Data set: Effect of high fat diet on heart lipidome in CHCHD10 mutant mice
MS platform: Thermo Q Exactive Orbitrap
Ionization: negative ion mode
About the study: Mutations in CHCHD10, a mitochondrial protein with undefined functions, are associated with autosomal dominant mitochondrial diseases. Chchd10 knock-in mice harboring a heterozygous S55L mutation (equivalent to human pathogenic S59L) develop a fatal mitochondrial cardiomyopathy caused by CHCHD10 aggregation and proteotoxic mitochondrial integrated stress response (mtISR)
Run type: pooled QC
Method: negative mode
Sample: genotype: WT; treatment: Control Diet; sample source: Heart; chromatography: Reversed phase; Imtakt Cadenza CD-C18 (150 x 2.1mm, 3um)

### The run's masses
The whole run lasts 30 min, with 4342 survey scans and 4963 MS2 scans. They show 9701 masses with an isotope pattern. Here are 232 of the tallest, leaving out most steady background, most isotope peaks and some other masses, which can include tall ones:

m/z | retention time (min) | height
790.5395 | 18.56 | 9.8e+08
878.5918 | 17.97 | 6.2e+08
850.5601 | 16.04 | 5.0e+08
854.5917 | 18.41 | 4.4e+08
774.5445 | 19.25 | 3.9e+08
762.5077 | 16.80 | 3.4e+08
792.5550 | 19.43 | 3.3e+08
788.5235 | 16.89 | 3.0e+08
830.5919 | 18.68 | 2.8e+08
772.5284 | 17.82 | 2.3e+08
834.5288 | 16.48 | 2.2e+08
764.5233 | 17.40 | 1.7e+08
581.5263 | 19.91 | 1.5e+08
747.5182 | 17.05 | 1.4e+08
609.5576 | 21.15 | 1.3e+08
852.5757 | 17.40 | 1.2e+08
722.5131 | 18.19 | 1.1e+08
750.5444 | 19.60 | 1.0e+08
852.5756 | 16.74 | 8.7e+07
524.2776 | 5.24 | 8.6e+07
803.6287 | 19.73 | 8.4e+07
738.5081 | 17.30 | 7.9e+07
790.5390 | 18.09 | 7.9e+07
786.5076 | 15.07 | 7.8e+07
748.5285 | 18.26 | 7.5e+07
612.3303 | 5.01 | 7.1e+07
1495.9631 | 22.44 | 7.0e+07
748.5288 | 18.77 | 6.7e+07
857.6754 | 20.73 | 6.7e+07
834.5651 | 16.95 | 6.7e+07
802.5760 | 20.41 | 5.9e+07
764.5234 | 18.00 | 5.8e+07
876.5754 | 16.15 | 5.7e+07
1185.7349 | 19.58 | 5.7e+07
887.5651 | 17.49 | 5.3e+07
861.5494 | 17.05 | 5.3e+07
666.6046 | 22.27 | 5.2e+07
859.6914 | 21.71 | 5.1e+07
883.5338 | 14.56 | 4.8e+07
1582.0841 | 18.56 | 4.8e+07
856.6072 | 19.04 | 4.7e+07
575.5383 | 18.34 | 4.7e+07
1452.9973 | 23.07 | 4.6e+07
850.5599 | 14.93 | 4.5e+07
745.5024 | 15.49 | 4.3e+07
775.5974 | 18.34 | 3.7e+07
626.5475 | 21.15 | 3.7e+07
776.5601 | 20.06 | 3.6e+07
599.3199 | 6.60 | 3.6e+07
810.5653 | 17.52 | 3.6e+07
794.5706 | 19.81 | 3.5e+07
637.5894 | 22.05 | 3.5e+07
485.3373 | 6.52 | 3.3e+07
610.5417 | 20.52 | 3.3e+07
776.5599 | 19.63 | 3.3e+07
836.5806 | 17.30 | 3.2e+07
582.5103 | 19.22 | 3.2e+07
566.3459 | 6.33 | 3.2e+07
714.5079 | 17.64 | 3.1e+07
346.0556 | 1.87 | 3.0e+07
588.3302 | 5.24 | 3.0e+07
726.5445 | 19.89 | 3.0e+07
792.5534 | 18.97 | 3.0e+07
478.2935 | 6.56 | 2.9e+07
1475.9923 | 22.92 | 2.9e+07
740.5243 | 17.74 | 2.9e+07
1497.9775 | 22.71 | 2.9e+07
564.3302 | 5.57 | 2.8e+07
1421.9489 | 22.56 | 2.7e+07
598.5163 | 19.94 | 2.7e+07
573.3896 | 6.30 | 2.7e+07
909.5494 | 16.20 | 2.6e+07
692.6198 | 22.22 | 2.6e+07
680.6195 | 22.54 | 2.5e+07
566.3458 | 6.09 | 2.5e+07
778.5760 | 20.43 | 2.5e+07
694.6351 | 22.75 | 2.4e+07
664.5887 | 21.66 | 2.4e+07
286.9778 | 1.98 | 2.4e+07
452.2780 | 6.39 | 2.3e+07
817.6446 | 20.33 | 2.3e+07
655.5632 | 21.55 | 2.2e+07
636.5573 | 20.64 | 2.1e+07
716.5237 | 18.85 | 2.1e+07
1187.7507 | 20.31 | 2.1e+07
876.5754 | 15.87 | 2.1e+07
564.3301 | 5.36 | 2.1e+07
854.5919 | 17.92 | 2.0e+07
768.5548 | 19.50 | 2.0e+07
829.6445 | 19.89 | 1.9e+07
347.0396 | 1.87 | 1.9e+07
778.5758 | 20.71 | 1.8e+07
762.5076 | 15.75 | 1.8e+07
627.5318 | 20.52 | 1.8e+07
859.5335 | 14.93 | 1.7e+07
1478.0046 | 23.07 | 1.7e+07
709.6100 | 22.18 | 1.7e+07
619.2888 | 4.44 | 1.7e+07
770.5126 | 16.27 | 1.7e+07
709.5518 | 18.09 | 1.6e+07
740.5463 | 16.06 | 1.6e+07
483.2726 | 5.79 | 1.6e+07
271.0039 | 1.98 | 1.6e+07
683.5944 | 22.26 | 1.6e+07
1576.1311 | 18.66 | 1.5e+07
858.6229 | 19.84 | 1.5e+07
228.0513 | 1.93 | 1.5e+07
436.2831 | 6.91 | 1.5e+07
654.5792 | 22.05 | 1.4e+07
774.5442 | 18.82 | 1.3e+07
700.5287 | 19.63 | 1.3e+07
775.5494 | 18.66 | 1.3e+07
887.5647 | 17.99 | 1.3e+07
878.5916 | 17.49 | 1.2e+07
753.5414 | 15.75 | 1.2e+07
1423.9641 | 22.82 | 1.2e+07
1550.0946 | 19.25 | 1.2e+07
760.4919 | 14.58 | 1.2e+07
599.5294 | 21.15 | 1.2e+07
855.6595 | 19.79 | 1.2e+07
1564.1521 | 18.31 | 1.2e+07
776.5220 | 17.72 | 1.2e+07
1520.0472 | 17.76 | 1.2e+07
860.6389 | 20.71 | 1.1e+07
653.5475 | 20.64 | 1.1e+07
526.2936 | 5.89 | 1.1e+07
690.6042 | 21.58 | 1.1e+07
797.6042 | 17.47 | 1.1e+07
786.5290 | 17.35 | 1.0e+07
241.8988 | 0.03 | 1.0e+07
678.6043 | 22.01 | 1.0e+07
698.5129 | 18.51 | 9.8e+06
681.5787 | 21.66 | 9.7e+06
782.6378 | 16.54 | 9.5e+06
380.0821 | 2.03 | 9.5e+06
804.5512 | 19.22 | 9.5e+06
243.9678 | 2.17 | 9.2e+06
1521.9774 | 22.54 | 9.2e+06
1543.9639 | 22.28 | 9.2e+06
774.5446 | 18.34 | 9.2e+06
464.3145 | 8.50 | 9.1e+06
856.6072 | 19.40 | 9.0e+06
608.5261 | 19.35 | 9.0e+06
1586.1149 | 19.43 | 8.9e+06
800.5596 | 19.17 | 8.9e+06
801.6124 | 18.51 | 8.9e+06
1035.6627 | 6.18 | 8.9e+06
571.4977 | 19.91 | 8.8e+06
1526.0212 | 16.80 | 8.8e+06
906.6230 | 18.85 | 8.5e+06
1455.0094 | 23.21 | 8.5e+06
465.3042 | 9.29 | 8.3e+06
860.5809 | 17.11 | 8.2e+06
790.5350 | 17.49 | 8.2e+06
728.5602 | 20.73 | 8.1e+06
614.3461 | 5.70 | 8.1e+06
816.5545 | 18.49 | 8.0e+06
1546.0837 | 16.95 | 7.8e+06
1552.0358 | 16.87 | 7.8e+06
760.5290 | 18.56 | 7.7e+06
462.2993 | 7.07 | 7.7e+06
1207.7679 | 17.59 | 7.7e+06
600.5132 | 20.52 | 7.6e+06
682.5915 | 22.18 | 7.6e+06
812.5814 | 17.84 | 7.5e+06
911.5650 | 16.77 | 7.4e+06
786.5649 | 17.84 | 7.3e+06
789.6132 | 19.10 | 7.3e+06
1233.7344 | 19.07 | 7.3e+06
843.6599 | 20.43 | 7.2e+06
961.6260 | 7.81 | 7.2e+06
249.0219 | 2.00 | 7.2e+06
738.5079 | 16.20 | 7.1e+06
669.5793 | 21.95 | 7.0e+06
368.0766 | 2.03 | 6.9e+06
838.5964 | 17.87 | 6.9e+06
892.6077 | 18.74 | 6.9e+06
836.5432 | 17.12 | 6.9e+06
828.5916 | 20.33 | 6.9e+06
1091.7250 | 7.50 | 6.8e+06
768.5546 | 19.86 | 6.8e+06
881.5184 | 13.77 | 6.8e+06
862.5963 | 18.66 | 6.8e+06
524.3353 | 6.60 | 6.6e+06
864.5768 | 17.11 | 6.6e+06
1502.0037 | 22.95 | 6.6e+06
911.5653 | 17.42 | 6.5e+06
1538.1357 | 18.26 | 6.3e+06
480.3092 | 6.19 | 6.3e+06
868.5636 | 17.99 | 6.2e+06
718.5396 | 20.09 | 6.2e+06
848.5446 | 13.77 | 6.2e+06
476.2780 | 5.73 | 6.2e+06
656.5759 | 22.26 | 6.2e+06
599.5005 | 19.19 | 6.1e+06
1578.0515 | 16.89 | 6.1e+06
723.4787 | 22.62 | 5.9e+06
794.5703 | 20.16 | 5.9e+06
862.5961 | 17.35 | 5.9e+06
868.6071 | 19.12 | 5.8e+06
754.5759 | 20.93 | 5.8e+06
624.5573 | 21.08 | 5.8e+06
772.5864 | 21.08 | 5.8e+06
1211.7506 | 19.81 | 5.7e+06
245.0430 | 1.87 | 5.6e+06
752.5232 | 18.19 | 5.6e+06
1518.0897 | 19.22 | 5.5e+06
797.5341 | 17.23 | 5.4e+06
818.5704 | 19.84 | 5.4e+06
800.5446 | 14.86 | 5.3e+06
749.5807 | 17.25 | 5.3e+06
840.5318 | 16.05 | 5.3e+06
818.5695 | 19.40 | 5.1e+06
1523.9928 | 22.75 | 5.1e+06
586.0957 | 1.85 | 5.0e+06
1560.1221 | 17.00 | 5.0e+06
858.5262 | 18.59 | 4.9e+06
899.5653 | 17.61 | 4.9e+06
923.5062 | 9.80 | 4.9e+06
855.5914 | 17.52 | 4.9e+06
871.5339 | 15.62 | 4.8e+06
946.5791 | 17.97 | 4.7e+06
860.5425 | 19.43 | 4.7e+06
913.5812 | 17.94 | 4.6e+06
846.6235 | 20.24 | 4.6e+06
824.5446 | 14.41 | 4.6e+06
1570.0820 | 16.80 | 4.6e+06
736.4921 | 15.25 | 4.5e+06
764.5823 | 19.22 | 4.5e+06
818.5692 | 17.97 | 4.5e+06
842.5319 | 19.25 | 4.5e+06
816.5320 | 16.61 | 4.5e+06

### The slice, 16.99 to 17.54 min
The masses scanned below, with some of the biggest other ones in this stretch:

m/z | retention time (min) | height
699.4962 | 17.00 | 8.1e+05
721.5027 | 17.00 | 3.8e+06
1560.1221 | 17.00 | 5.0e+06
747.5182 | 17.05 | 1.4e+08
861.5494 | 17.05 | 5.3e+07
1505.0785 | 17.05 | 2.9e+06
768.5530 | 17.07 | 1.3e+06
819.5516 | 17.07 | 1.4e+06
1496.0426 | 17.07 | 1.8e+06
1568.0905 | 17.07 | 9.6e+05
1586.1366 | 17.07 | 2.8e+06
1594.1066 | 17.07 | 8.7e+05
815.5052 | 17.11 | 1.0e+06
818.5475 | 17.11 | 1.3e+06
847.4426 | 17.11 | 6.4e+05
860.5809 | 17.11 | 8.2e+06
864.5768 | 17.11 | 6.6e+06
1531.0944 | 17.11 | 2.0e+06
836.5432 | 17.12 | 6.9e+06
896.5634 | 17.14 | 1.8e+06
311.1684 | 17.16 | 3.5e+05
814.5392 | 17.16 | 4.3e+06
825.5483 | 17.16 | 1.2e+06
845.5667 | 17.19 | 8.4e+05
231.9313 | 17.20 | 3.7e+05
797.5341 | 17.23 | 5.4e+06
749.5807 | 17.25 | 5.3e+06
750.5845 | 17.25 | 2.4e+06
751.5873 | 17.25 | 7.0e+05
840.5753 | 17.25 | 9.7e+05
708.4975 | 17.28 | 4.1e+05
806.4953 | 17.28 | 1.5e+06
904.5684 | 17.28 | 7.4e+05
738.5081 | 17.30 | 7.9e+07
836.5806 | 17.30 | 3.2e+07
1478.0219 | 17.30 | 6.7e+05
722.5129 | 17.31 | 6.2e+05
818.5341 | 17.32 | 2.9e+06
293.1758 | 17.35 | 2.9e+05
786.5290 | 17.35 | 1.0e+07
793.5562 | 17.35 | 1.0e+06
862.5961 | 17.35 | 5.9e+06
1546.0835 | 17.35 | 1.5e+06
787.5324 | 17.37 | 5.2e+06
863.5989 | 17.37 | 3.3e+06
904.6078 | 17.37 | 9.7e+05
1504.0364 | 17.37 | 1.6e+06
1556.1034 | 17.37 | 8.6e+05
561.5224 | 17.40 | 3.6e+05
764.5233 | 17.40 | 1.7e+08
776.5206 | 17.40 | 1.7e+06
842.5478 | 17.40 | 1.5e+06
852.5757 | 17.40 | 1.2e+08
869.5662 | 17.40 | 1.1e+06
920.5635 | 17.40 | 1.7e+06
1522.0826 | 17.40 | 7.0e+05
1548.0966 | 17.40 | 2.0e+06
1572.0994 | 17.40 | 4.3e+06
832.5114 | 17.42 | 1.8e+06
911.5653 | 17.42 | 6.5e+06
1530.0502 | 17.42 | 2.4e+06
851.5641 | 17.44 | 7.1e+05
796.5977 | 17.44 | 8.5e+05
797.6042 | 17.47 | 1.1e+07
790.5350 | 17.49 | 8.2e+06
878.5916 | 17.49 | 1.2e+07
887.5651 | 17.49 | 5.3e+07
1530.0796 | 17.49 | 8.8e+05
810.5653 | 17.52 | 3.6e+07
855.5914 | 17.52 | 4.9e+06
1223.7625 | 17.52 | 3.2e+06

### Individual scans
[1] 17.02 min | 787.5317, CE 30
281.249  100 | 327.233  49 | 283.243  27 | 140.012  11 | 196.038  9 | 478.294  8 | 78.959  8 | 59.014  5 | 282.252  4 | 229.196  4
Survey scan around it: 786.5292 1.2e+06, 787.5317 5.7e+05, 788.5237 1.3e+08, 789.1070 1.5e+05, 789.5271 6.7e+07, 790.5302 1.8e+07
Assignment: Lipid PS 36:2 (C42H78NO10P, [M-H]-); chains and positions are not fixed. The selected precursor is its M+1 isotope peak.

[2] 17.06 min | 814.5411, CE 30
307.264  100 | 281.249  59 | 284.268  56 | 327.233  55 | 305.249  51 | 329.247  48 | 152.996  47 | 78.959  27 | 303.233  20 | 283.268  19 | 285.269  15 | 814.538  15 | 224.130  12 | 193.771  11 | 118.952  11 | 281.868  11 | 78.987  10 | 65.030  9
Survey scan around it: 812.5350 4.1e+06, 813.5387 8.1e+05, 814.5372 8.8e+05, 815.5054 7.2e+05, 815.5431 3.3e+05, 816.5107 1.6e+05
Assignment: Likely formula C47H78NO8P ([M-H]-, ion C47H77NO8P-). Class: Glycerophospholipids. A better scan would help confirm this.
Peaks: 814.538: precursor | 327.233: C22H31O2- | 307.264: C20H35O2- | 305.249: C20H33O2- | 303.233: C20H31O2- | 281.249: C18H33O2- | 224.130: C12H18NO3- | 152.996: C3H6O5P- | 78.959: O3P-

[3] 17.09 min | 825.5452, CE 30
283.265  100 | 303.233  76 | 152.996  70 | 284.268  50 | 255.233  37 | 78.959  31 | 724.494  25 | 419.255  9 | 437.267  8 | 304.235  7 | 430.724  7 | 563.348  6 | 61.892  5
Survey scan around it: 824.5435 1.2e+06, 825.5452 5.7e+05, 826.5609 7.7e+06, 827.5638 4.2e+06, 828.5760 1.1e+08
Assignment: Likely the lipid PS 39:4 (C45H80NO10P, [M-H]-). The selected precursor is its M+1 isotope peak.

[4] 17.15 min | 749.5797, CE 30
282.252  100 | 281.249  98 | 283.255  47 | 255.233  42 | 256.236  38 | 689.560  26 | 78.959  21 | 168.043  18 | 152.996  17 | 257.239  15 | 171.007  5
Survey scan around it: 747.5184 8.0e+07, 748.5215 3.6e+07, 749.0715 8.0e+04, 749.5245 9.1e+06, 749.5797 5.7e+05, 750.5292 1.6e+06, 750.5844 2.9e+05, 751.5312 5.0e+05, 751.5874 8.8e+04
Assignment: Best ion formula, uncertain: C40H82N2O8P-. The spectrum may be mixed.
Peaks: 689.560: C38H78N2O6P- (C2H4O2 lost) | 281.249: C18H33O2- | 255.233: C16H31O2- | 171.007: C3H8O6P- | 168.043: C4H11NO4P- | 152.996: C3H6O5P- | 78.959: O3P-

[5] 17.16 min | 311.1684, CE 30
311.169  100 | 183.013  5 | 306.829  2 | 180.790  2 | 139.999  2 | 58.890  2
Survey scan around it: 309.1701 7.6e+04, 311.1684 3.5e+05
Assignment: Likely C11-LAS, CCCCCCC(CCCC)c1ccc(S(=O)(=O)O)cc1 or a close isomer (C17H28O3S, [M-H]-).

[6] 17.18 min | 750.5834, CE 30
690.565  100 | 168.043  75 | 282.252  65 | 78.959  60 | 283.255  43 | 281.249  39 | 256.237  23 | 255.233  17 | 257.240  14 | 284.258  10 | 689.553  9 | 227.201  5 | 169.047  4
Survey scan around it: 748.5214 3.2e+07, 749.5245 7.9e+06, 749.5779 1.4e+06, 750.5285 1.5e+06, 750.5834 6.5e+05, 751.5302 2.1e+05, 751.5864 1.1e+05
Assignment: Best ion formula, uncertain: C40H82N2O8P-. The selected precursor is its M+1 isotope peak. The spectrum may be mixed.

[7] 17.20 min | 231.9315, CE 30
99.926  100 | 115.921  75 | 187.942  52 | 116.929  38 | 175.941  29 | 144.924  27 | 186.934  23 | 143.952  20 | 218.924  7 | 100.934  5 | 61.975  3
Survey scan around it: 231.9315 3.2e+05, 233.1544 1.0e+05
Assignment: Likely inorganic or metal-containing ion.

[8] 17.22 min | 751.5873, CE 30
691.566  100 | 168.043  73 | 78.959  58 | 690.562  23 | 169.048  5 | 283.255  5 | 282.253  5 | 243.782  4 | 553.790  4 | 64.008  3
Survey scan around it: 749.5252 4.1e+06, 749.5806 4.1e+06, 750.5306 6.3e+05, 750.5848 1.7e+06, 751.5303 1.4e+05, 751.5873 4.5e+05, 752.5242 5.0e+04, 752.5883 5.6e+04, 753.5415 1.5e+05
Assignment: Best ion formula, uncertain: C40H82N2O8P-. The selected precursor is its M+2 isotope peak.

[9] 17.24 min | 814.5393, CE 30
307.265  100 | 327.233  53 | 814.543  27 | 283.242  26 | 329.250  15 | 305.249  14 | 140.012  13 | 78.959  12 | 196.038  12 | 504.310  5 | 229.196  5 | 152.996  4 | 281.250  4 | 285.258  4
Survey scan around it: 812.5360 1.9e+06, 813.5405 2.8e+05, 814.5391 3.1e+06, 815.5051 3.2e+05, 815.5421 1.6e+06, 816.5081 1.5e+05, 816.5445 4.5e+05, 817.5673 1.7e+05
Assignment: PE 20:2_22:6, C47H78NO8P, [M-H]-; phosphatidylethanolamine by its class-specific fragments.
Peaks: 814.543: precursor | 504.310: C25H47NO7P- | 327.233: C22H31O2- | 307.265: C20H35O2- | 305.249: C20H33O2- | 283.242: C21H31- | 229.196: C17H25- | 196.038: C5H11NO5P- | 152.996: C3H6O5P- | 140.012: C2H7NO4P- | 78.959: O3P-

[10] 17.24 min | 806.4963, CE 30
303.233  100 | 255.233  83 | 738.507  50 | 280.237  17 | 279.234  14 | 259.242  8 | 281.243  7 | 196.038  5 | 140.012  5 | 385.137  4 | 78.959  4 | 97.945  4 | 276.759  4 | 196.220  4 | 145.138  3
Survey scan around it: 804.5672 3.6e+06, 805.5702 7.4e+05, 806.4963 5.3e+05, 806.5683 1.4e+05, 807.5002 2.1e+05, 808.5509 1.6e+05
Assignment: Lipid PE 36:4 (C41H74NO8P, [M-H+HCOONa]-); chains and positions are not fixed. This ion alone may not settle the call.
Peaks: 303.233: C20H31O2- | 259.242: C19H31- | 255.233: C16H31O2- | 78.959: O3P-

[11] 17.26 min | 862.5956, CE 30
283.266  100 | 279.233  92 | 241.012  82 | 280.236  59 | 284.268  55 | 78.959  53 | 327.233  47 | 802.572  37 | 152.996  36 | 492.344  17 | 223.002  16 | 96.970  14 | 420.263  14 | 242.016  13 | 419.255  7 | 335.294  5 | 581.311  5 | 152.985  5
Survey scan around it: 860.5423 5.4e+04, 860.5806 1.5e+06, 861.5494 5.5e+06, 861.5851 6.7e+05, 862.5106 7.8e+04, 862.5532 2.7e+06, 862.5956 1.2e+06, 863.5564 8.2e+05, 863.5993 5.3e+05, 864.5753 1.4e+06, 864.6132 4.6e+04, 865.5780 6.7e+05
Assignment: Best ion formula, uncertain: C49H85NO9P-. The spectrum may be mixed.
Peaks: 327.233: C22H31O2- | 279.233: C18H31O2- | 241.012: C6H10O8P- | 223.002: C6H8O7P- | 152.996: C3H6O5P- | 96.970: H2O4P- | 78.959: O3P-

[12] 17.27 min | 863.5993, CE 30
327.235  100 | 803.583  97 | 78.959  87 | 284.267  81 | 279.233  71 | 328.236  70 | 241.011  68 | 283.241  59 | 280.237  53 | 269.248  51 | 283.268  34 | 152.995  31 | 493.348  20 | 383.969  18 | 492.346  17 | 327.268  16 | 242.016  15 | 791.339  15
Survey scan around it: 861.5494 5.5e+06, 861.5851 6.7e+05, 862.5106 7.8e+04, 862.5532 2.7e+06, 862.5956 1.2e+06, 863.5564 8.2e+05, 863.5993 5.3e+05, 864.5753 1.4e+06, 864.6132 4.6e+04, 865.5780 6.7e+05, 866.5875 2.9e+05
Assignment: Composition C49H85NO9P-; not identified further. The selected precursor is its M+1 isotope peak. The spectrum may be mixed.

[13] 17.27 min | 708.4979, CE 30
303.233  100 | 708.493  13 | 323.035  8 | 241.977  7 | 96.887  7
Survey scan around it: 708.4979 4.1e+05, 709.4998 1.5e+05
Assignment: Best ion formula, uncertain: C40H71NO7P-.
Peaks: 708.493: precursor | 303.233: C20H31O2-

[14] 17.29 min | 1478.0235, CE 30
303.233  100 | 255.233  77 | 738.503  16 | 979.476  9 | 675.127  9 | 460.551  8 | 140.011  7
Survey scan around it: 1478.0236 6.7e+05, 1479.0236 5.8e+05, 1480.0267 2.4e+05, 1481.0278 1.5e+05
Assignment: Elutes with scan 10, and together they fit one molecule, C41H74NO8P, as [M-H+HCOONa]- there and [2M-H]- here. Likely the lipid PE 36:4 (C41H74NO8P, [2M-H]-). This ion alone may not settle the call.
Peaks: 303.233: C20H31O2- | 255.233: C16H31O2- | 140.011: C2H7NO4P-

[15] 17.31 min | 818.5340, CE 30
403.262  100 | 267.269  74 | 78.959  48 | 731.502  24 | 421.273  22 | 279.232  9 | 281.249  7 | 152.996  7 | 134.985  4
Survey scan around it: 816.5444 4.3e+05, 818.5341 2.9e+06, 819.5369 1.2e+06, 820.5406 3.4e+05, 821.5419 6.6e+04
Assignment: A weak lead: PS O-40:7, C46H78NO9P, [M-H]-.
Peaks: 731.502: C43H72O7P- (C3H5NO2 lost) | 421.273: C21H42O6P- | 403.262: C21H40O5P- | 281.249: C18H33O2- | 279.232: C18H31O2- | 267.269: C18H35O- | 152.996: C3H6O5P- | 78.959: O3P-

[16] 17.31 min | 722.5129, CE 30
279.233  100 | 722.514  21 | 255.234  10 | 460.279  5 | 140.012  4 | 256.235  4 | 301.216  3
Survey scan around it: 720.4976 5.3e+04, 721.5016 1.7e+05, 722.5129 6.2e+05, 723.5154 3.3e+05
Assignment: Likely formula C41H74NO7P ([M-H]-, ion C41H73NO7P-). Class: Glycerophospholipids.
Peaks: 722.514: precursor | 279.233: C18H31O2- | 255.234: C16H31O2- | 140.012: C2H7NO4P-

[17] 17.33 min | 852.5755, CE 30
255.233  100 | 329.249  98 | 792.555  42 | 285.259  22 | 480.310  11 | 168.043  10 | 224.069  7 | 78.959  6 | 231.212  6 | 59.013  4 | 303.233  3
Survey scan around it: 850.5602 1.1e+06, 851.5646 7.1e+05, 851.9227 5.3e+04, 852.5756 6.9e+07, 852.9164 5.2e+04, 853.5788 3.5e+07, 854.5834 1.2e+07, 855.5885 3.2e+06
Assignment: Lipid: PC 16:0_22:5 (C46H82NO8P, [M+HCOO]-).
Peaks: 792.555: C45H79NO8P- (C2H4O2 lost) | 480.310: C23H47NO7P- | 329.249: C22H33O2- | 285.259: C21H33- | 255.233: C16H31O2- | 231.212: C17H27- | 224.069: C7H15NO5P- | 168.043: C4H11NO4P- | 78.959: O3P- | 59.013: C2H3O2-

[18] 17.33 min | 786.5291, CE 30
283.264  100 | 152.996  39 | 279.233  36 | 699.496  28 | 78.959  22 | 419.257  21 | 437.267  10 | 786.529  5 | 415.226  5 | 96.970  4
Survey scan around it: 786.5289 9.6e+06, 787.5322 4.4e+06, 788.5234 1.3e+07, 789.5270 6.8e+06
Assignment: Fragments are those of a phosphatidylserine. Mass fits PS 18:0_18:2, C42H78NO10P, as [M-H]-.
Peaks: 786.529: precursor | 699.496: C39H72O8P- (C3H5NO2 lost) | 437.267: C21H42O7P- | 419.257: C21H40O6P- | 415.226: C21H36O6P- | 283.264: C18H35O2- | 279.233: C18H31O2- | 152.996: C3H6O5P- | 78.959: O3P-

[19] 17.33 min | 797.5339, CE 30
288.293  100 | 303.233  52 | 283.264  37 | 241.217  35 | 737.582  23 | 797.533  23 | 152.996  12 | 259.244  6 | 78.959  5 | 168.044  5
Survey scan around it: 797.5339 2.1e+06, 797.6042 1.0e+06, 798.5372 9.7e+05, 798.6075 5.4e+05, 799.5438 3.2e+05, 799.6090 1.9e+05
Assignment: The fragments point to phosphatidylglycerol (or its isomer BMP): PG 18:0_20:4, C44H79O10P, [M-H]-.
Peaks: 797.533: precursor | 303.233: C20H31O2- | 283.264: C18H35O2- | 259.244: C19H31- | 241.217: C15H29O2- | 152.996: C3H6O5P- | 78.959: O3P-

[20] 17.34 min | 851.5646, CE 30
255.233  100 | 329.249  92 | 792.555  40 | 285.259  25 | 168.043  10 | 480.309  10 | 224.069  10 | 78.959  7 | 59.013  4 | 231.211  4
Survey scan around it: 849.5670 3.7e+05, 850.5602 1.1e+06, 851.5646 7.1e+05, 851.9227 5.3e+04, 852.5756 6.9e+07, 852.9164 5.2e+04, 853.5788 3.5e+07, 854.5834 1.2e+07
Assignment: Likely the lipid PC 38:6 (C46H80NO8P, [M+HCOO]-). The selected precursor is its M+1 isotope peak.

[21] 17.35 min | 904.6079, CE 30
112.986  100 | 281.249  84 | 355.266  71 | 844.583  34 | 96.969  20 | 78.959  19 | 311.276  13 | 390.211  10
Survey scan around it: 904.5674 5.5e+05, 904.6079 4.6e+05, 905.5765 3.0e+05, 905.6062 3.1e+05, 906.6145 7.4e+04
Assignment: Composition C51H87NO10P-; not identified further. The spectrum may be mixed.

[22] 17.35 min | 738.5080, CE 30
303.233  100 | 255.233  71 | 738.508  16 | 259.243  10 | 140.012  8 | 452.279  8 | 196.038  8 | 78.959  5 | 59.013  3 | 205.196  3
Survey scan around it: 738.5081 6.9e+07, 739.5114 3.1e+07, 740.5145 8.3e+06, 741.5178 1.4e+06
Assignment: Elutes with scan 10, and the two masses fit one molecule, C41H74NO8P, as [M-H+HCOONa]- there and [M-H]- here. Fragments are those of a phosphatidylethanolamine. Mass fits PE 16:0_20:4, C41H74NO8P, as [M-H]-.
Peaks: 738.508: precursor | 452.279: C21H43NO7P- | 303.233: C20H31O2- | 259.243: C19H31- | 255.233: C16H31O2- | 196.038: C5H11NO5P- | 140.012: C2H7NO4P- | 78.959: O3P-

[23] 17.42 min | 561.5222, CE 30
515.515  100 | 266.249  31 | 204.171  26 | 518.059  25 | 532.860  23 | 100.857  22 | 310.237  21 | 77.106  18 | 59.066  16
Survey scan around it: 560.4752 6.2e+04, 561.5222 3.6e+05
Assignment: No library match. Formula candidates: C32H69N2O5-, score 0.38.

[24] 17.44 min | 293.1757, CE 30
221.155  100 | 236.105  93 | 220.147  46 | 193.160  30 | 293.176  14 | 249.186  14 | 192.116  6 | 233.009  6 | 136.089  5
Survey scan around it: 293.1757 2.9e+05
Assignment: Likely CC(C)(C)C1=CC(O)(CCC(=O)O)C=C(C(C)(C)C)C1=O or a close isomer (C17H26O4, [M-H]-). Class: Prenol lipids.
Peaks: 293.176: precursor | 249.186: C16H25O2- (CO2 lost) | 236.105: C13H16O4-• | 221.155: C14H21O2- (C3H4O2 lost) | 220.147: C14H20O2-• | 193.160: C13H21O-
Chance of each structure for C17H26O4 [M-H]-: 44% CC(C)(C)C1=CC(O)(CCC(=O)O)C=C(C(C)(C)C)C1=O | 56% something else

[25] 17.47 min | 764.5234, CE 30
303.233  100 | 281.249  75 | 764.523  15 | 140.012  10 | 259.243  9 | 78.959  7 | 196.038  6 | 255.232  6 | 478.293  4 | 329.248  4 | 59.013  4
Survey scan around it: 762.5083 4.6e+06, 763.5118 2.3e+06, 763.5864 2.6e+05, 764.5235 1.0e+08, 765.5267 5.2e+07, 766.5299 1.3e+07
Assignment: [M-H]- of PE 18:1_20:4, C43H76NO8P (rule-based lipid annotation). Double-bond positions are not determined.
Peaks: 764.523: precursor | 478.293: C23H45NO7P- | 303.233: C20H31O2- | 281.249: C18H33O2- | 259.243: C19H31- | 255.232: C16H31O2- | 196.038: C5H11NO5P- | 140.012: C2H7NO4P- | 78.959: O3P-

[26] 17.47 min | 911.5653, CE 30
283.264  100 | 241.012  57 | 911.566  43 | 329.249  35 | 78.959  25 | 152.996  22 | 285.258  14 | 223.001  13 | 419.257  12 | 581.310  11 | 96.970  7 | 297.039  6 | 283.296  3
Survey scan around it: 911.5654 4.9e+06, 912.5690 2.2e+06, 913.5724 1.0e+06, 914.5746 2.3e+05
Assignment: Lipid: PI 18:0_22:5 (C49H85O13P, [M-H]-).
Peaks: 911.566: precursor | 581.310: C27H50O11P- | 419.257: C21H40O6P- | 329.249: C22H33O2- | 285.258: C21H33- | 283.264: C18H35O2- | 241.012: C6H10O8P- | 223.001: C6H8O7P- | 152.996: C3H6O5P- | 96.970: H2O4P- | 78.959: O3P-

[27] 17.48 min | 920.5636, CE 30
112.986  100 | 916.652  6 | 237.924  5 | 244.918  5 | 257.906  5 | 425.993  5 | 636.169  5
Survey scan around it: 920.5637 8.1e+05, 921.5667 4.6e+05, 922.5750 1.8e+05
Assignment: Elutes with scan 17, and the two masses fit one molecule, C46H82NO8P, as [M+HCOO]- there and [M+HCOO+HCOONa]- here. So this ion is probably C48H84NNaO12P-.
Peaks: 112.986: C2H2NaO4-

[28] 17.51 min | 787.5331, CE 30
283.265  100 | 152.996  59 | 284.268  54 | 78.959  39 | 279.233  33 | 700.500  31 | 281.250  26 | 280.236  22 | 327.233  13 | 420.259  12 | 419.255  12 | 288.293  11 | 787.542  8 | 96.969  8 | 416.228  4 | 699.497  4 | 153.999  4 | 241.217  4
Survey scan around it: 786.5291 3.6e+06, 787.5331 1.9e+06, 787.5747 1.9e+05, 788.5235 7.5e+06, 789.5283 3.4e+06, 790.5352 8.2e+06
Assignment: Lipid PS 36:2 (C42H78NO10P, [M-H]-); chains and positions are not fixed. The selected precursor is its M+1 isotope peak.

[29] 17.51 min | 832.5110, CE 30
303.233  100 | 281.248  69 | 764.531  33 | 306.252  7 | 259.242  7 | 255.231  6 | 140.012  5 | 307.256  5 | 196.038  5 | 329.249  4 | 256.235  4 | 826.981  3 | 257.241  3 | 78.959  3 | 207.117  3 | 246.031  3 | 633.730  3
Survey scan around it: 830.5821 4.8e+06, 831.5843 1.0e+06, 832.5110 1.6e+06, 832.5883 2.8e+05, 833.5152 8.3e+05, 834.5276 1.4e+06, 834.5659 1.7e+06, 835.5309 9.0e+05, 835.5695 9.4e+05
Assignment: Appears at about the same time as scan 25, and the two masses fit one molecule, C43H76NO8P, as [M-H]- there and [M-H+HCOONa]- here. Lipid PE 38:5 (C43H76NO8P, [M-H+HCOONa]-); chains and positions are not fixed. This ion alone may not settle the call.
Peaks: 303.233: C20H31O2- | 281.248: C18H33O2-

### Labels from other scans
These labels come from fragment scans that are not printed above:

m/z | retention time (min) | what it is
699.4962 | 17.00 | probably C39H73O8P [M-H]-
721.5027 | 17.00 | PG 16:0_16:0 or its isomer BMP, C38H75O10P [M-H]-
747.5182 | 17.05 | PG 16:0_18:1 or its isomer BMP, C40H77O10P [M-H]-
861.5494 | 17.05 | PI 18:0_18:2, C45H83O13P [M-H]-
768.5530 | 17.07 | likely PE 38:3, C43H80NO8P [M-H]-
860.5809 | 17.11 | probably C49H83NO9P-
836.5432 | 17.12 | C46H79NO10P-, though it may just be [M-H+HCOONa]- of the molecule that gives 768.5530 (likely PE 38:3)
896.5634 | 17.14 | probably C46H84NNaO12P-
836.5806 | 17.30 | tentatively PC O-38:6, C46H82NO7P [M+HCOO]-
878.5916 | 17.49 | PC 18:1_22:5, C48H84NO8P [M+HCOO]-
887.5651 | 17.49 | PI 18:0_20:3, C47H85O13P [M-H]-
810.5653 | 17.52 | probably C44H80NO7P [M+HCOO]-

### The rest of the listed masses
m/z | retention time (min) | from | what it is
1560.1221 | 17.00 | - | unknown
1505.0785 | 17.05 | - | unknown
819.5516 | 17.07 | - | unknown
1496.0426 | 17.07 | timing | probably [2M-H]- of the molecule that gives 747.5182 (PG 16:0_18:1 or its isomer BMP)
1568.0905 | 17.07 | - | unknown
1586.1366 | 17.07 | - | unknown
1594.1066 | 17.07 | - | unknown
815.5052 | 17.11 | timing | probably [M-H+HCOONa]- of the molecule that gives 747.5182 (PG 16:0_18:1 or its isomer BMP)
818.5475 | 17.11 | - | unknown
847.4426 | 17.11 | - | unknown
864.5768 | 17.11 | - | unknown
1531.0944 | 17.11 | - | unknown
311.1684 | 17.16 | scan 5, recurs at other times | likely C11-LAS or an isomer, C17H28O3S [M-H]-, usually a lab contaminant (perhaps background, or a peak's tail)
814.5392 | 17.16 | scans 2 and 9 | PE 20:2_22:6, C47H78NO8P [M-H]-
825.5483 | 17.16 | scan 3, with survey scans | probably an isotope peak of 824.5446
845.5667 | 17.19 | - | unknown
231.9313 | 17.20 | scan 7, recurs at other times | probably an inorganic or metal-containing ion (perhaps background, or a peak's tail)
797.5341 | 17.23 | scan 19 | PG 18:0_20:4 or its isomer BMP, C44H79O10P [M-H]-
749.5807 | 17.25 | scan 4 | tentatively C40H82N2O8P- (the spectrum may be mixed)
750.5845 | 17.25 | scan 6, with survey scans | probably an isotope peak of 749.5807
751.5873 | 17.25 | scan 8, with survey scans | probably an isotope peak of 749.5807
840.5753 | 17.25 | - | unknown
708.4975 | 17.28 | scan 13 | tentatively C40H71NO7P-
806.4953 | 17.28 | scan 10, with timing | probably [M-H+HCOONa]- of the molecule that gives 738.5081 (PE 16:0_20:4)
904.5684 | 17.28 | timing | probably [M+HCOO+HCOONa]- of the molecule that gives 836.5806 (tentatively PC O-38:6)
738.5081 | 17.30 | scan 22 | PE 16:0_20:4, C41H74NO8P [M-H]-
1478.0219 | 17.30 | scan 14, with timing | probably [2M-H]- of the molecule that gives 738.5081 (PE 16:0_20:4)
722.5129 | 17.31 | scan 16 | probably C41H74NO7P [M-H]-
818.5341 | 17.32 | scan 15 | tentatively PS O-40:7, C46H78NO9P [M-H]-
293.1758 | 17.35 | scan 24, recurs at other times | likely CC(C)(C)C1=CC(O)(CCC(=O)O)C=C(C(C)(C)C)C1=O or an isomer, C17H26O4 [M-H]-, usually a lab contaminant (perhaps background, or a peak's tail)
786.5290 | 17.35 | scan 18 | PS 18:0_18:2, C42H78NO10P [M-H]-
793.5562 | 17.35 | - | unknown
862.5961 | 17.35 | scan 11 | tentatively C49H85NO9P- (the spectrum may be mixed)
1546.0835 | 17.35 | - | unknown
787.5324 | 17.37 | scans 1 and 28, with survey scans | probably an isotope peak of 786.5290
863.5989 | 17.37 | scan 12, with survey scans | probably an isotope peak of 862.5961
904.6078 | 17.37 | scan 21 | probably C51H87NO10P- (the spectrum may be mixed)
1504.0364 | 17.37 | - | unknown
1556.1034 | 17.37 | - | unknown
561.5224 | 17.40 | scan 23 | unknown
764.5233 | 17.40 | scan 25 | PE 18:1_20:4, C43H76NO8P [M-H]-
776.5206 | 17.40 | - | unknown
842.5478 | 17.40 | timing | probably [M+Cl]- of the molecule that gives 852.5757 (PC 16:0_22:5)
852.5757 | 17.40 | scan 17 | PC 16:0_22:5, C46H82NO8P [M+HCOO]-
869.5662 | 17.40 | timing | probably [M+NO3]- of the molecule that gives 852.5757 (PC 16:0_22:5)
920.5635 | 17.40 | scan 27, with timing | probably [M+HCOO+HCOONa]- of the molecule that gives 852.5757 (PC 16:0_22:5)
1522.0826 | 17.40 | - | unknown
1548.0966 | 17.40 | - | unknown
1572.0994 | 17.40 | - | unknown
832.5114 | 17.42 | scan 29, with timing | probably [M-H+HCOONa]- of the molecule that gives 764.5233 (PE 18:1_20:4)
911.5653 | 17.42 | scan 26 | PI 18:0_22:5, C49H85O13P [M-H]-
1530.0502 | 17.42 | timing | probably [2M-H]- of the molecule that gives 764.5233 (PE 18:1_20:4)
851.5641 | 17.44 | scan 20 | perhaps an isotope peak of C47H81NO10P-
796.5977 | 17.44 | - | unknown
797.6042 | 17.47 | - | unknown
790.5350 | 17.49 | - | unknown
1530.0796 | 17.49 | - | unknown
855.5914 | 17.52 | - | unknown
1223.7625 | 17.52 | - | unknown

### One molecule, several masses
- At 17.05 min, 3 masses probably come from one molecule, PG 16:0_18:1 or its isomer BMP (C40H77O10P): 747.5182 [M-H]-, 815.5052 [M-H+HCOONa]- and 1496.0426 [2M-H]-.
- At 17.30 min, 3 masses probably come from one molecule, PE 16:0_20:4 (C41H74NO8P): 738.5081 [M-H]-, 806.4953 [M-H+HCOONa]- and 1478.0219 [2M-H]-.
- At 17.30 min, 2 masses probably come from one molecule, tentatively PC O-38:6 (C46H82NO7P): 836.5806 [M+HCOO]- and 904.5684 [M+HCOO+HCOONa]-.
- At 17.40 min, 3 masses probably come from one molecule, PE 18:1_20:4 (C43H76NO8P): 764.5233 [M-H]-, 832.5114 [M-H+HCOONa]- and 1530.0502 [2M-H]-.
- At 17.40 min, 4 masses probably come from one molecule, PC 16:0_22:5 (C46H82NO8P): 852.5757 [M+HCOO]-, 842.5478 [M+Cl]-, 869.5662 [M+NO3]- and 920.5635 [M+HCOO+HCOONa]-.